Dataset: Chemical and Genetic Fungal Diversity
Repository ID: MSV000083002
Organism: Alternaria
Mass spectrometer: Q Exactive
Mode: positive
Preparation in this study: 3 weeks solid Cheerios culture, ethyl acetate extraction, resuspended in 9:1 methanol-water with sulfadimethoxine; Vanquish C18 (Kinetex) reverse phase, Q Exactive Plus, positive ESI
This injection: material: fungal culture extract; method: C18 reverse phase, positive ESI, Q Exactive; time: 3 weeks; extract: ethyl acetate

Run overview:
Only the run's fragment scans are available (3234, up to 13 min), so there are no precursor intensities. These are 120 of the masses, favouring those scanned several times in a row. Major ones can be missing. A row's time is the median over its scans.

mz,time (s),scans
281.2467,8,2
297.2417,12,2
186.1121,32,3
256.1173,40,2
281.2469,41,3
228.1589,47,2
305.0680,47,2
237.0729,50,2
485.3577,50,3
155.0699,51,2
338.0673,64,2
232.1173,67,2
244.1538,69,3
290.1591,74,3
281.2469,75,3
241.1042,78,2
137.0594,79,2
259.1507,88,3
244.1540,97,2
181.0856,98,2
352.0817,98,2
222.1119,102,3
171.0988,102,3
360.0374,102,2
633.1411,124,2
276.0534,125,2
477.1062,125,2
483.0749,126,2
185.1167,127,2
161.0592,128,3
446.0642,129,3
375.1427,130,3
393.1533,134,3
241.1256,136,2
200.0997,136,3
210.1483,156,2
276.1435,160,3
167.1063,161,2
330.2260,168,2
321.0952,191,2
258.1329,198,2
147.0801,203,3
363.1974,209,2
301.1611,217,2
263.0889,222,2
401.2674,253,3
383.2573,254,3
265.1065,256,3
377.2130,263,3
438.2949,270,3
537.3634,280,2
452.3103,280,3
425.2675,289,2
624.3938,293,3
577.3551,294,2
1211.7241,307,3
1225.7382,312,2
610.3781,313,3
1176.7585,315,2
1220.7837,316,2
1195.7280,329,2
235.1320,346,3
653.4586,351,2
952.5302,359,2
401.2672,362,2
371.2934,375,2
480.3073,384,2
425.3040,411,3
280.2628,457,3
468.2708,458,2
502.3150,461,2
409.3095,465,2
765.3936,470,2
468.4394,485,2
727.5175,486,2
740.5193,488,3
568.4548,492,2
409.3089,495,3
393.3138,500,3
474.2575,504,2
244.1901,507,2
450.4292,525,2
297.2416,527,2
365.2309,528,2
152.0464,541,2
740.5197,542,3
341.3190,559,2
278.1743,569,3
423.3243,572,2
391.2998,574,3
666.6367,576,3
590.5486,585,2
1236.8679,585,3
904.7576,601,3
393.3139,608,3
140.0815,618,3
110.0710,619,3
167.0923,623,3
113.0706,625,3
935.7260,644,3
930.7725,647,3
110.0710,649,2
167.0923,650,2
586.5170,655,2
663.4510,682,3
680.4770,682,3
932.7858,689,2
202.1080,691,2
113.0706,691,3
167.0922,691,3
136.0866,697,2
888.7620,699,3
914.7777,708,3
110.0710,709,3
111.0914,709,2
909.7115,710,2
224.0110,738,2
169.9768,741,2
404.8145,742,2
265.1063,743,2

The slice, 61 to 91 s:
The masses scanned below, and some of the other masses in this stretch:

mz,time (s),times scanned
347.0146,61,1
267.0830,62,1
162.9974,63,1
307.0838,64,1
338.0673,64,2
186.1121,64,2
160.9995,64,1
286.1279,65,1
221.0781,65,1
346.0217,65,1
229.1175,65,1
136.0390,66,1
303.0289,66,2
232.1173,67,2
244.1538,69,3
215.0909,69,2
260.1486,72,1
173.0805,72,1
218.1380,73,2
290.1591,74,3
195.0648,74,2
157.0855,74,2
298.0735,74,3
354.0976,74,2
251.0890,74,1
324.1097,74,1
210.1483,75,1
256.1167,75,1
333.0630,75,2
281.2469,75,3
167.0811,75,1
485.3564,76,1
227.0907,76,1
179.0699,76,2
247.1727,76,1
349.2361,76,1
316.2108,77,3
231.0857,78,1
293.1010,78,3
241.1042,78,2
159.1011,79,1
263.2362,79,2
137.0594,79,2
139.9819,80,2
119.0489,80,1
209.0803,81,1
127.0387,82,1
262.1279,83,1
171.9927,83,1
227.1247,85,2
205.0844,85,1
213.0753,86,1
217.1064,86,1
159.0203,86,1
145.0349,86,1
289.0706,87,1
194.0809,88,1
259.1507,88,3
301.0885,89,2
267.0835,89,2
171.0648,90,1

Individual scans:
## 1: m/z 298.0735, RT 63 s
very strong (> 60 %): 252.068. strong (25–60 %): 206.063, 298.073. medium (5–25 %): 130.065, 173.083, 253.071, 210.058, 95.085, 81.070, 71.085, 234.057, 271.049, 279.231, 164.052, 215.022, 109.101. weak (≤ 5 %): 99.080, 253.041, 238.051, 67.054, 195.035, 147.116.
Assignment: Likely formula C13H15NO5S ([M+H]+, ion C13H16NO5S+). Estimated probability 0.92.
Annotated peaks: 71.085: C5H11+ | 81.070: C6H9+ | 95.085: C7H11+ | 99.080: C6H11O+ | 109.101: C8H13+ | 130.065: C9H8N+ | 164.052: C9H10NS+ | 206.063: C11H12NOS+ (loss of C2H4O4) | 210.058: C10H12NO2S+ (loss of C3H4O3) | 234.057: C12H12NO2S+ (loss of CH2O2 + H2O) | 252.068: C12H14NO3S+ (loss of CH2O2) | 298.073: precursor

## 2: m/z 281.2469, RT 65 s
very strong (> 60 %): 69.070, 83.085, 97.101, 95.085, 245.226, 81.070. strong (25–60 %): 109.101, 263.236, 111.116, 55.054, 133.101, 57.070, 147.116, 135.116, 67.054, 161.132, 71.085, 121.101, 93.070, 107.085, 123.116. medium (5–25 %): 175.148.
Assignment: Composition C18H33O2+; not identified further. Estimated probability 1.00. Likely class: Fatty Acyls.
Annotated peaks: 55.054: C4H7+ | 57.070: C4H9+ | 67.054: C5H7+ | 69.070: C5H9+ | 71.085: C5H11+ | 81.070: C6H9+ | 83.085: C6H11+ | 93.070: C7H9+ | 95.085: C7H11+ | 97.101: C7H13+ | 107.085: C8H11+ | 109.101: C8H13+ | 111.116: C8H15+ | 121.101: C9H13+ | 123.116: C9H15+ | 133.101: C10H13+ | 135.116: C10H15+ | 147.116: C11H15+ | 245.226: C18H29+ (loss of 2 H2O) | 263.236: C18H31O+ (loss of H2O)

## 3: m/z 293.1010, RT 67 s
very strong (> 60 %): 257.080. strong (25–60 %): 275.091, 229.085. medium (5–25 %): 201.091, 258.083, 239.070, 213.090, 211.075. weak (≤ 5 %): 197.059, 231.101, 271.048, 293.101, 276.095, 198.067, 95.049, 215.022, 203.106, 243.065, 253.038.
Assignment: C15H16O6, [M+H]+: Altenuene or an isomer (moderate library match). C1(O)CC2(C)OC(=O)c3c(O)cc(OC)cc3C2=CC1O. Class: Benzopyrans.
Annotated peaks: 197.059: C13H9O2+ | 201.091: C13H13O2+ (loss of C2H4O4) | 203.106: C13H15O2+ (loss of C2H2O4) | 211.075: C14H11O2+ | 213.090: C14H13O2+ (loss of CH4O4) | 229.085: C14H13O3+ (loss of CH2O2 + H2O) | 231.101: C14H15O3+ (loss of CH2O3) | 239.070: C15H11O3+ (loss of 3 H2O) | 257.080: C15H13O4+ (loss of 2 H2O) | 275.091: C15H15O5+ (loss of H2O) | 293.101: precursor

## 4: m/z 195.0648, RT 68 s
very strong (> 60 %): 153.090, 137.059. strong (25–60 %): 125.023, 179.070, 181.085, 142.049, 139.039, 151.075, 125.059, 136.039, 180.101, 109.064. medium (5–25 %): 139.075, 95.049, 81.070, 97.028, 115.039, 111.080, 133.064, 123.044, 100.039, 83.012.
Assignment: Likely formula C10H10O4 ([M+H]+, ion C10H11O4+). Estimated probability 0.79.
Annotated peaks: 81.070: C6H9+ | 83.012: C4H3O2+ | 95.049: C6H7O+ | 97.028: C5H5O2+ (loss of C5H6O2) | 109.064: C7H9O+ (loss of C3H2O3) | 111.080: C7H11O+ (loss of C3O3) | 115.039: C5H7O3+ (loss of C5H4O) | 123.044: C7H7O2+ (loss of C3H4O2) | 125.023: C6H5O3+ (loss of C4H6O) | 125.059: C7H9O2+ (loss of C3H2O2) | 133.064: C9H9O+ (loss of CH2O3) | 137.059: C8H9O2+ (loss of C2H2O2) | 139.039: C7H7O3+ (loss of C3H4O) | 139.075: C8H11O2+ (loss of C2O2) | 151.075: C9H11O2+ (loss of CO2)

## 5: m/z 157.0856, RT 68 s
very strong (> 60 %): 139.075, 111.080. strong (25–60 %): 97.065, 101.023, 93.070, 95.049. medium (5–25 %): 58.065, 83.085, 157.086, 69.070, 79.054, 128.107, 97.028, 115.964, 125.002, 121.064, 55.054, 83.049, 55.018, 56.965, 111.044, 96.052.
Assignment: Composition C8H13O3+; not identified further. Estimated probability 1.00.
Annotated peaks: 55.018: C3H3O+ | 55.054: C4H7+ | 69.070: C5H9+ (loss of C3H4O3) | 79.054: C6H7+ (loss of C2H6O3) | 83.049: C5H7O+ (loss of C3H6O2) | 83.085: C6H11+ (loss of C2H2O3) | 93.070: C7H9+ (loss of CH2O2 + H2O) | 95.049: C6H7O+ (loss of C2H6O2) | 97.028: C5H5O2+ (loss of C3H8O) | 97.065: C6H9O+ (loss of C2H4O2) | 101.023: C4H5O3+ (loss of C4H8) | 111.044: C6H7O2+ (loss of C2H6O) | 111.080: C7H11O+ (loss of CH2O2) | 121.064: C8H9O+ (loss of 2 H2O) | 139.075: C8H11O2+ (loss of H2O) | 157.086: precursor

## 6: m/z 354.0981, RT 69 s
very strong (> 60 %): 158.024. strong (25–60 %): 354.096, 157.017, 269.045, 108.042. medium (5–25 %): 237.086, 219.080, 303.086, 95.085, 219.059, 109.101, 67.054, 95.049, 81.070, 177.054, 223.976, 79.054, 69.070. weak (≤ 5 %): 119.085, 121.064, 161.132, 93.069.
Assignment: Small ions: 109.101 C8H13+, 95.085 C7H11+, 95.049 C6H7O+, 81.070 C6H9+, 79.054 C6H7+, 69.070 C5H9+, 67.054 C5H7+.

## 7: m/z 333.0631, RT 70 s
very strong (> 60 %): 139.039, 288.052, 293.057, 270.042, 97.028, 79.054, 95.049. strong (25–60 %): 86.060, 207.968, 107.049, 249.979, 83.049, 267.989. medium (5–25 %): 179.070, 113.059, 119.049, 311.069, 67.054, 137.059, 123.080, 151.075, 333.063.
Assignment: Small ions: 139.039 C7H7O3+, 123.080 C8H11O+, 113.059 C6H9O2+, 107.049 C7H7O+, 97.028 C5H5O2+, 95.049 C6H7O+, 86.060 C4H8NO+, 83.049 C5H7O+, 79.054 C6H7+, 67.054 C5H7+.

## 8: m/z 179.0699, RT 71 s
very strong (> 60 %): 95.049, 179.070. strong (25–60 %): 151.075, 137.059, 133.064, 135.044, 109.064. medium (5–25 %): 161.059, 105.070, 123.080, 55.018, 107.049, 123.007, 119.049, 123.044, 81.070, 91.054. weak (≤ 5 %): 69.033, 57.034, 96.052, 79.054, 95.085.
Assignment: Composition C10H11O3+; not identified further. Estimated probability 1.00.
Annotated peaks: 55.018: C3H3O+ | 57.034: C3H5O+ | 69.033: C4H5O+ | 81.070: C6H9+ (loss of C4H2O3) | 91.054: C7H7+ (loss of C3H4O3) | 95.049: C6H7O+ (loss of C4H4O2) | 105.070: C8H9+ (loss of C2H2O3) | 107.049: C7H7O+ (loss of C3H4O2) | 109.064: C7H9O+ (loss of C3H2O2) | 119.049: C8H7O+ (loss of C2H4O2) | 123.044: C7H7O2+ (loss of C3H4O) | 123.080: C8H11O+ (loss of C2O2) | 133.064: C9H9O+ (loss of CH2O2) | 135.044: C8H7O2+ (loss of C2H4O) | 137.059: C8H9O2+ (loss of C2H2O) | 151.075: C9H11O2+ (loss of CO) | 161.059: C10H9O2+ (loss of H2O) | 179.070: precursor

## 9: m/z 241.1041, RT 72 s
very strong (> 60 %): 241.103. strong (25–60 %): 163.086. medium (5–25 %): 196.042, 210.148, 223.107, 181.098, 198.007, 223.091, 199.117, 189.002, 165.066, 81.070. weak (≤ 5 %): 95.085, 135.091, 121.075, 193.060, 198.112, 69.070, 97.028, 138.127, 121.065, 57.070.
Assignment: Composition C10H18NaO5+; not identified further. A better scan would help confirm this. Some main peaks are unassigned, so the spectrum may be mixed.

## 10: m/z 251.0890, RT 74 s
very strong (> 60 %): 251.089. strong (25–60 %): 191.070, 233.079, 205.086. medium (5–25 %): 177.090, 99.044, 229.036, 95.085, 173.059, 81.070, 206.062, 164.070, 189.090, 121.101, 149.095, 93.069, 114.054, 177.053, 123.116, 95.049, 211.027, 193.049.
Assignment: Ion formula probably C11H16NaO5+. This ion alone may not settle the call. Estimated probability 0.89.
Annotated peaks: 81.070: C6H9+ | 93.069: C7H9+ | 95.049: C6H7O+ | 95.085: C7H11+ | 99.044: C5H7O2+ | 121.101: C9H13+ | 123.116: C9H15+ | 149.095: C10H13O+ | 173.059: C11H9O2+ | 177.053: C10H9O3+ | 177.090: C11H13O2+ | 191.070: C11H11O3+ | 251.089: precursor

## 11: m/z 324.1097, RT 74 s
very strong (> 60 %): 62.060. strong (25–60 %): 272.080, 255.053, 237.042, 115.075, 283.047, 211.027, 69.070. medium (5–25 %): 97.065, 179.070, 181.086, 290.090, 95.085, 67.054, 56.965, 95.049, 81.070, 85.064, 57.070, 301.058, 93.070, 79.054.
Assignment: Tentative formulas, best first: C12H22NO7S+ 0.58. If C12H22NO7S+: fragments: 272.080 C8H18NO7S+, 255.053 C8H15O7S+, 237.042 C8H13O6S+, 211.027 C6H11O6S+, 181.086 C10H13O3+, 179.070 C10H11O3+, 115.075 C6H11O2+, 97.065 C6H9O+, 95.085 C7H11+, 95.049 C6H7O+, 93.070 C7H9+, 85.064 C5H9O+, 81.070 C6H9+, 79.054 C6H7+, 69.070 C5H9+, 67.054 C5H7+, 62.060 C2H8NO+, 57.070 C4H9+.

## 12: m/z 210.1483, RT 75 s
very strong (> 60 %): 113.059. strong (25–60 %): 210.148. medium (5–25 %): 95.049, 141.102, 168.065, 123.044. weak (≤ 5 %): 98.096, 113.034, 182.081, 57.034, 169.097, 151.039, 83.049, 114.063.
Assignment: Composition C12H20NO2+; not identified further. Estimated probability 0.98.
Annotated peaks: 95.049: C6H7O+ | 98.096: C6H12N+ | 113.059: C6H9O2+ (loss of C6H11N) | 123.044: C7H7O2+ (loss of C5H13N) | 210.148: precursor

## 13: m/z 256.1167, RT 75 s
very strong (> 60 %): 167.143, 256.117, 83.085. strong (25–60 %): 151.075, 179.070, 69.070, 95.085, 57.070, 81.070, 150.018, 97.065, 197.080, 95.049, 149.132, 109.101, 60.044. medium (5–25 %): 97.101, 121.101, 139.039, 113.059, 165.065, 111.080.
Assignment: Ion formula probably C12H18NO5+. A better scan would help confirm this. Estimated probability 0.88.
Annotated peaks: 57.070: C4H9+ | 60.044: C2H6NO+ | 69.070: C5H9+ | 81.070: C6H9+ | 83.085: C6H11+ | 95.049: C6H7O+ | 95.085: C7H11+ | 97.065: C6H9O+ | 97.101: C7H13+ | 109.101: C8H13+ | 111.080: C7H11O+ | 113.059: C6H9O2+ | 121.101: C9H13+ | 139.039: C7H7O3+ | 149.132: C11H17+ | 151.075: C9H11O2+ | 179.070: C10H11O3+ (loss of C2H7NO2) | 197.080: C10H13O4+ (loss of C2H5NO) | 256.117: precursor
Candidates, with the chance of each: Rubrobramide, CC(C)CC12NC(=O)C3(O)C(=O)CC(C)(OC13)O2 as [M+H]+ 0.07 | CC(=O)OC(C)C1C=CC2OC(=O)C=CC2O1 as [M+NH4]+ (in silico) 0.03 | other 0.90

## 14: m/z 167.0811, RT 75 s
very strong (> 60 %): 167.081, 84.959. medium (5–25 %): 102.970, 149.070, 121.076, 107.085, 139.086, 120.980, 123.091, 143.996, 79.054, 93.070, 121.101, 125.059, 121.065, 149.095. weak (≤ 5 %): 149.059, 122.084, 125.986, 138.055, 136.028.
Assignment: Likely formula C8H10N2O2 ([M+H]+, ion C8H11N2O2+).

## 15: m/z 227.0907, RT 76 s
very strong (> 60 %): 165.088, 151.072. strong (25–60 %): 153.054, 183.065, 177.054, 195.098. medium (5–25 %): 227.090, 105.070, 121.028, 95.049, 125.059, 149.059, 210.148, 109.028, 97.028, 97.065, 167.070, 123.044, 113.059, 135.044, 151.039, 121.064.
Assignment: Likely formula C11H14O5 ([M+H]+, ion C11H15O5+). Estimated probability 0.79.
Annotated peaks: 95.049: C6H7O+ | 97.028: C5H5O2+ | 97.065: C6H9O+ | 105.070: C8H9+ | 109.028: C6H5O2+ | 113.059: C6H9O2+ | 121.028: C7H5O2+ | 121.064: C8H9O+ | 123.044: C7H7O2+ | 125.059: C7H9O2+ | 135.044: C8H7O2+ (loss of C3H8O3) | 149.059: C9H9O2+ (loss of C2H6O3) | 151.039: C8H7O3+ (loss of C3H8O2) | 153.054: C8H9O3+ (loss of C3H6O2) | 167.070: C9H11O3+ (loss of C2H4O2) | 177.054: C10H9O3+ | 183.065: C9H11O4+ (loss of C2H4O) | 227.090: precursor

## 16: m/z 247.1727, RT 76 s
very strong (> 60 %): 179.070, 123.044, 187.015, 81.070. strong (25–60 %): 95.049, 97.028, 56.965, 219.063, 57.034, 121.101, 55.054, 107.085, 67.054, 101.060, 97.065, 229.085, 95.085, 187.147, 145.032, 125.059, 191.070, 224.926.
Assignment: Small ions: 101.060 C5H9O2+, 57.034 C3H5O+, 55.054 C4H7+.

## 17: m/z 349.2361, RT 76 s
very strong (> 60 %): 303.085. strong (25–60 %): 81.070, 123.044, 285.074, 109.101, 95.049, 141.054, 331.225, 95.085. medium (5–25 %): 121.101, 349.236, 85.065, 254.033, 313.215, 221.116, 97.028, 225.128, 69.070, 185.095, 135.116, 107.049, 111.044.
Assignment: Composition C21H33O4+; not identified further. Estimated probability 1.00. Likely class: Prenol lipids.
Annotated peaks: 69.070: C5H9+ | 81.070: C6H9+ | 85.065: C5H9O+ | 95.049: C6H7O+ | 95.085: C7H11+ | 97.028: C5H5O2+ | 107.049: C7H7O+ | 109.101: C8H13+ | 111.044: C6H7O2+ | 121.101: C9H13+ | 123.044: C7H7O2+ | 135.116: C10H15+ | 141.054: C7H9O3+ | 185.095: C13H13O+ | 221.116: C13H17O3+ | 313.215: C21H29O2+ (loss of 2 H2O) | 331.225: C21H31O3+ (loss of H2O) | 349.236: precursor

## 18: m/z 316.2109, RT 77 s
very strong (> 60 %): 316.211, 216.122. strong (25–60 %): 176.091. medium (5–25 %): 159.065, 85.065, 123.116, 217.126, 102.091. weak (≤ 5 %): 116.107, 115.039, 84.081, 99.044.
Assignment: [M+H]+ of C16H29NO5; best candidate, uncertain: COC(=O)CCC(=O)OCCN1C(C)(C)CC(O)CC1(C)C. Estimated probability 0.65.
Annotated peaks: 84.081: C5H10N+ | 85.065: C5H9O+ | 102.091: C5H12NO+ | 115.039: C5H7O3+ | 116.107: C6H14NO+ | 123.116: C9H15+ | 159.065: C7H11O4+ | 176.091: C7H14NO4+ | 216.122: C10H18NO4+ | 316.211: precursor
Candidates for C16H29NO5 [M+H]+, with the chance of each: COC(=O)CCC(=O)OCCN1C(C)(C)CC(O)CC1(C)C 0.65 | C=C(CC(=O)OC)OOCCN1C(C)(C)CC(O)CC1(C)C 0.06 | COC(=O)CCC(=O)OCCN1C(C)(C)CCC(O)C1(C)C 0.03 | other 0.26

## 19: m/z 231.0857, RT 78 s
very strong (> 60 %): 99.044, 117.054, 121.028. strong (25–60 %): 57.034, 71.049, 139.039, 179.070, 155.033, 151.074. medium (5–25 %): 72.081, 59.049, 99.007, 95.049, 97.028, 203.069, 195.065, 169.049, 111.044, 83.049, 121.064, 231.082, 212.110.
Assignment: Composition C10H15O6+; not identified further. Estimated probability 0.93.
Annotated peaks: 57.034: C3H5O+ | 59.049: C3H7O+ | 71.049: C4H7O+ | 83.049: C5H7O+ | 95.049: C6H7O+ | 97.028: C5H5O2+ | 99.007: C4H3O3+ | 99.044: C5H7O2+ | 111.044: C6H7O2+ | 117.054: C5H9O3+ | 121.028: C7H5O2+ | 121.064: C8H9O+ | 139.039: C7H7O3+ (loss of C3H8O3) | 151.074: C9H11O2+ (loss of CH4O4) | 155.033: C7H7O4+ (loss of C3H8O2) | 169.049: C8H9O4+ (loss of C2H6O2) | 195.065: C10H11O4+ (loss of 2 H2O)

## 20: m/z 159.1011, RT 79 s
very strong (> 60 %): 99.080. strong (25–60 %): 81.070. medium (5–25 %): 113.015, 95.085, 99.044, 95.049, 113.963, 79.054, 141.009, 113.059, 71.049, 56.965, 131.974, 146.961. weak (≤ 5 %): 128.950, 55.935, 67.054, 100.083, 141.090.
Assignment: Likely formula C8H14O3 ([M+H]+, ion C8H15O3+). Estimated probability 0.95.
Annotated peaks: 67.054: C5H7+ (loss of C3H8O3) | 71.049: C4H7O+ (loss of C4H8O2) | 79.054: C6H7+ | 81.070: C6H9+ (loss of C2H6O3) | 95.049: C6H7O+ | 95.085: C7H11+ (loss of CH2O2 + H2O) | 99.044: C5H7O2+ (loss of C3H8O) | 99.080: C6H11O+ (loss of C2H4O2) | 113.059: C6H9O2+ (loss of C2H6O)

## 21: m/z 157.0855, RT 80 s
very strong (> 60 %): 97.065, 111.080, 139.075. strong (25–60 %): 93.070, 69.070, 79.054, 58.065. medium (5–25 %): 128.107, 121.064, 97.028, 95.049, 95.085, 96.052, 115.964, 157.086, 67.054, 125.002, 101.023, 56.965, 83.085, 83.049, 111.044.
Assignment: Composition C8H13O3+; not identified further. Estimated probability 1.00.
Annotated peaks: 67.054: C5H7+ (loss of C3H6O3) | 69.070: C5H9+ (loss of C3H4O3) | 79.054: C6H7+ (loss of C2H6O3) | 83.049: C5H7O+ (loss of C3H6O2) | 83.085: C6H11+ (loss of C2H2O3) | 93.070: C7H9+ (loss of CH2O2 + H2O) | 95.049: C6H7O+ (loss of C2H6O2) | 95.085: C7H11+ (loss of CH2O3) | 97.028: C5H5O2+ (loss of C3H8O) | 97.065: C6H9O+ (loss of C2H4O2) | 101.023: C4H5O3+ (loss of C4H8) | 111.044: C6H7O2+ (loss of C2H6O) | 111.080: C7H11O+ (loss of CH2O2) | 121.064: C8H9O+ (loss of 2 H2O) | 139.075: C8H11O2+ (loss of H2O) | 157.086: precursor

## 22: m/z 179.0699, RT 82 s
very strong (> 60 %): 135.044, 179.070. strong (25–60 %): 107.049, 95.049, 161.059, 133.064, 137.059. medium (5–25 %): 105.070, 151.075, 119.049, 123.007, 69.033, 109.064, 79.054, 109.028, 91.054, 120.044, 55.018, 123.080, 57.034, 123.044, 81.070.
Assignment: Composition C10H11O3+; not identified further. Estimated probability 1.00.
Annotated peaks: 55.018: C3H3O+ | 57.034: C3H5O+ | 69.033: C4H5O+ | 79.054: C6H7+ | 81.070: C6H9+ (loss of C4H2O3) | 91.054: C7H7+ (loss of C3H4O3) | 95.049: C6H7O+ (loss of C4H4O2) | 105.070: C8H9+ (loss of C2H2O3) | 107.049: C7H7O+ (loss of C3H4O2) | 109.028: C6H5O2+ (loss of C4H6O) | 109.064: C7H9O+ (loss of C3H2O2) | 119.049: C8H7O+ (loss of C2H4O2) | 123.044: C7H7O2+ (loss of C3H4O) | 123.080: C8H11O+ (loss of C2O2) | 133.064: C9H9O+ (loss of CH2O2) | 135.044: C8H7O2+ (loss of C2H4O) | 137.059: C8H9O2+ (loss of C2H2O) | 151.075: C9H11O2+ (loss of CO) | 161.059: C10H9O2+ (loss of H2O) | 179.070: precursor

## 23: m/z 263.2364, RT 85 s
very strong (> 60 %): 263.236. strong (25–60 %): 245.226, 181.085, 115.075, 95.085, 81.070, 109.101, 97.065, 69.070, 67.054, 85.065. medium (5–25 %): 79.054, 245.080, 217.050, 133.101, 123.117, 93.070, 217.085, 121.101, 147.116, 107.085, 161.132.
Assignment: Composition C18H31O+; not identified further. Estimated probability 1.00.
Annotated peaks: 67.054: C5H7+ | 69.070: C5H9+ | 79.054: C6H7+ | 81.070: C6H9+ | 85.065: C5H9O+ | 93.070: C7H9+ | 95.085: C7H11+ | 97.065: C6H9O+ | 107.085: C8H11+ | 109.101: C8H13+ | 121.101: C9H13+ | 123.117: C9H15+ | 133.101: C10H13+ | 147.116: C11H15+ | 161.132: C12H17+ | 245.226: C18H29+ (loss of H2O) | 263.236: precursor

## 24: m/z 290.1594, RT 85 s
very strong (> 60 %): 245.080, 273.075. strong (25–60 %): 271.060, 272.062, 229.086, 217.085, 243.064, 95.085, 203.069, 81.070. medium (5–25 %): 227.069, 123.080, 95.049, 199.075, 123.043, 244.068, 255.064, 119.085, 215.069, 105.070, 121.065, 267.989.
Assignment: Composition C13H24NO6+; not identified further. A better scan would help confirm this. Some main peaks are unassigned, so the spectrum may be mixed.

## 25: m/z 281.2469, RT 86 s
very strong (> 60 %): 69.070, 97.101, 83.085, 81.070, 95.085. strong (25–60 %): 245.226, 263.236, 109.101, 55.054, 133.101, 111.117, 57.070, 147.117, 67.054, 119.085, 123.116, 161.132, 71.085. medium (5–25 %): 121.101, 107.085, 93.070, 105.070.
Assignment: Composition C18H33O2+; not identified further. Estimated probability 1.00. Likely class: Fatty Acyls.
Annotated peaks: 55.054: C4H7+ | 57.070: C4H9+ | 67.054: C5H7+ | 69.070: C5H9+ | 71.085: C5H11+ | 81.070: C6H9+ | 83.085: C6H11+ | 93.070: C7H9+ | 95.085: C7H11+ | 97.101: C7H13+ | 105.070: C8H9+ | 107.085: C8H11+ | 109.101: C8H13+ | 111.117: C8H15+ | 119.085: C9H11+ | 121.101: C9H13+ | 123.116: C9H15+ | 133.101: C10H13+ | 147.117: C11H15+ | 245.226: C18H29+ (loss of 2 H2O) | 263.236: C18H31O+ (loss of H2O)

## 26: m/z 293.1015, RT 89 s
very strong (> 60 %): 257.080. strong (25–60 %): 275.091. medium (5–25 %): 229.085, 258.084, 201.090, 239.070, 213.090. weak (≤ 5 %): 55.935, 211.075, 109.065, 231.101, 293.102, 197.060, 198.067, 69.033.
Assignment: Level 3: C15H16O6 | [M+H]+ | Altenuene or isomer | COc1cc(O)c2c(c1)C1=CC(O)C(O)CC1(C)OC2=O. (Organoheterocyclic compounds > Benzopyrans).
Annotated peaks: 69.033: C4H5O+ | 197.060: C13H9O2+ | 201.090: C13H13O2+ (loss of C2H4O4) | 211.075: C14H11O2+ | 213.090: C14H13O2+ (loss of CH4O4) | 229.085: C14H13O3+ (loss of CH2O2 + H2O) | 231.101: C14H15O3+ (loss of CH2O3) | 239.070: C15H11O3+ (loss of 3 H2O) | 257.080: C15H13O4+ (loss of 2 H2O) | 275.091: C15H15O5+ (loss of H2O) | 293.102: precursor

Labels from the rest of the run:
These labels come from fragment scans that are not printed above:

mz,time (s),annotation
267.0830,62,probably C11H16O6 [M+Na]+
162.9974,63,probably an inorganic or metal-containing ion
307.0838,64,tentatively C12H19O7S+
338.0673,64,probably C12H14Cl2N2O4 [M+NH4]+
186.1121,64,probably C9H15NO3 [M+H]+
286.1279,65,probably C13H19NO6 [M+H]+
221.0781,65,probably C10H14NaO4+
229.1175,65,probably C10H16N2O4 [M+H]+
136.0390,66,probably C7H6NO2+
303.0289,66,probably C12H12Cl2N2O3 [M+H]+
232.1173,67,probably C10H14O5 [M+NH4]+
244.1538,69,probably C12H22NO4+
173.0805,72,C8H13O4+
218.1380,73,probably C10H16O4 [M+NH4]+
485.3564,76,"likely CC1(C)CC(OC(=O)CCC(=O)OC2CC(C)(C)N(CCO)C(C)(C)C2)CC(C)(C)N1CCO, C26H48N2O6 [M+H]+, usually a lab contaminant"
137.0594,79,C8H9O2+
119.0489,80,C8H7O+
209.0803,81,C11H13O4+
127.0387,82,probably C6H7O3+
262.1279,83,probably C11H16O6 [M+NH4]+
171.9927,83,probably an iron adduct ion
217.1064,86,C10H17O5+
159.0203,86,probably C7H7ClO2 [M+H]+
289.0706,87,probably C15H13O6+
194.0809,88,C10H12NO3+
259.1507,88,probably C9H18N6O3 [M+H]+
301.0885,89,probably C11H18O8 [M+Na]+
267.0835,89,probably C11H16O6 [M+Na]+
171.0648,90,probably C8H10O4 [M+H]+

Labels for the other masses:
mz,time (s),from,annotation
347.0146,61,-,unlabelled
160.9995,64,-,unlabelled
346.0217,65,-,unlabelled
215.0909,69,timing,probably [M+H]+ of the molecule that gives 232.1173 (C10H14O5)
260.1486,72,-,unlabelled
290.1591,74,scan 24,probably C13H24NO6+ (the spectrum may be mixed)
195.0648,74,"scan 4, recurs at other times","probably C10H10O4 [M+H]+ (perhaps background, or a peak's tail)"
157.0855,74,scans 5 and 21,C8H13O3+
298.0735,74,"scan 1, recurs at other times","probably C13H15NO5S [M+H]+ (perhaps background, or a peak's tail)"
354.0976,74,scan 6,unlabelled
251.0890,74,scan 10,tentatively C11H16NaO5+
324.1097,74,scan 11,unlabelled
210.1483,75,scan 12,C12H20NO2+
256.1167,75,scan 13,tentatively C12H18NO5+
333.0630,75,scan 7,unlabelled
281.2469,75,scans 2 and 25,C18H33O2+
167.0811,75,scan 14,probably C8H10N2O2 [M+H]+
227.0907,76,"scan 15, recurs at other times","probably C11H14O5 [M+H]+ (perhaps background, or a peak's tail)"
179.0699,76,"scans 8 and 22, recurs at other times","C10H11O3+ (perhaps background, or a peak's tail)"
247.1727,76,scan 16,unlabelled
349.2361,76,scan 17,C21H33O4+
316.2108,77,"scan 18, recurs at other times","tentatively COC(=O)CCC(=O)OCCN1C(C)(C)CC(O)CC1(C)C, C16H29NO5 [M+H]+, usually a lab contaminant (perhaps background, or a peak's tail)"
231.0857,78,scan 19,C10H15O6+
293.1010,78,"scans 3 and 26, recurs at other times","tentatively Altenuene or an isomer, C15H16O6 [M+H]+ (perhaps background, or a peak's tail)"
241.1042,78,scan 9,probably C10H18NaO5+ (the spectrum may be mixed)
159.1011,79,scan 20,probably C8H14O3 [M+H]+
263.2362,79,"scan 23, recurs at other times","C18H31O+ (perhaps background, or a peak's tail)"
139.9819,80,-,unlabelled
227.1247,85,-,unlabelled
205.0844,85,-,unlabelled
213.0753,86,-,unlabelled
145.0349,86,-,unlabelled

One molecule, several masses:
- At 67 s, 2 masses probably come from one molecule, C10H14O5: 232.1173 [M+NH4]+ and 215.0909 [M+H]+.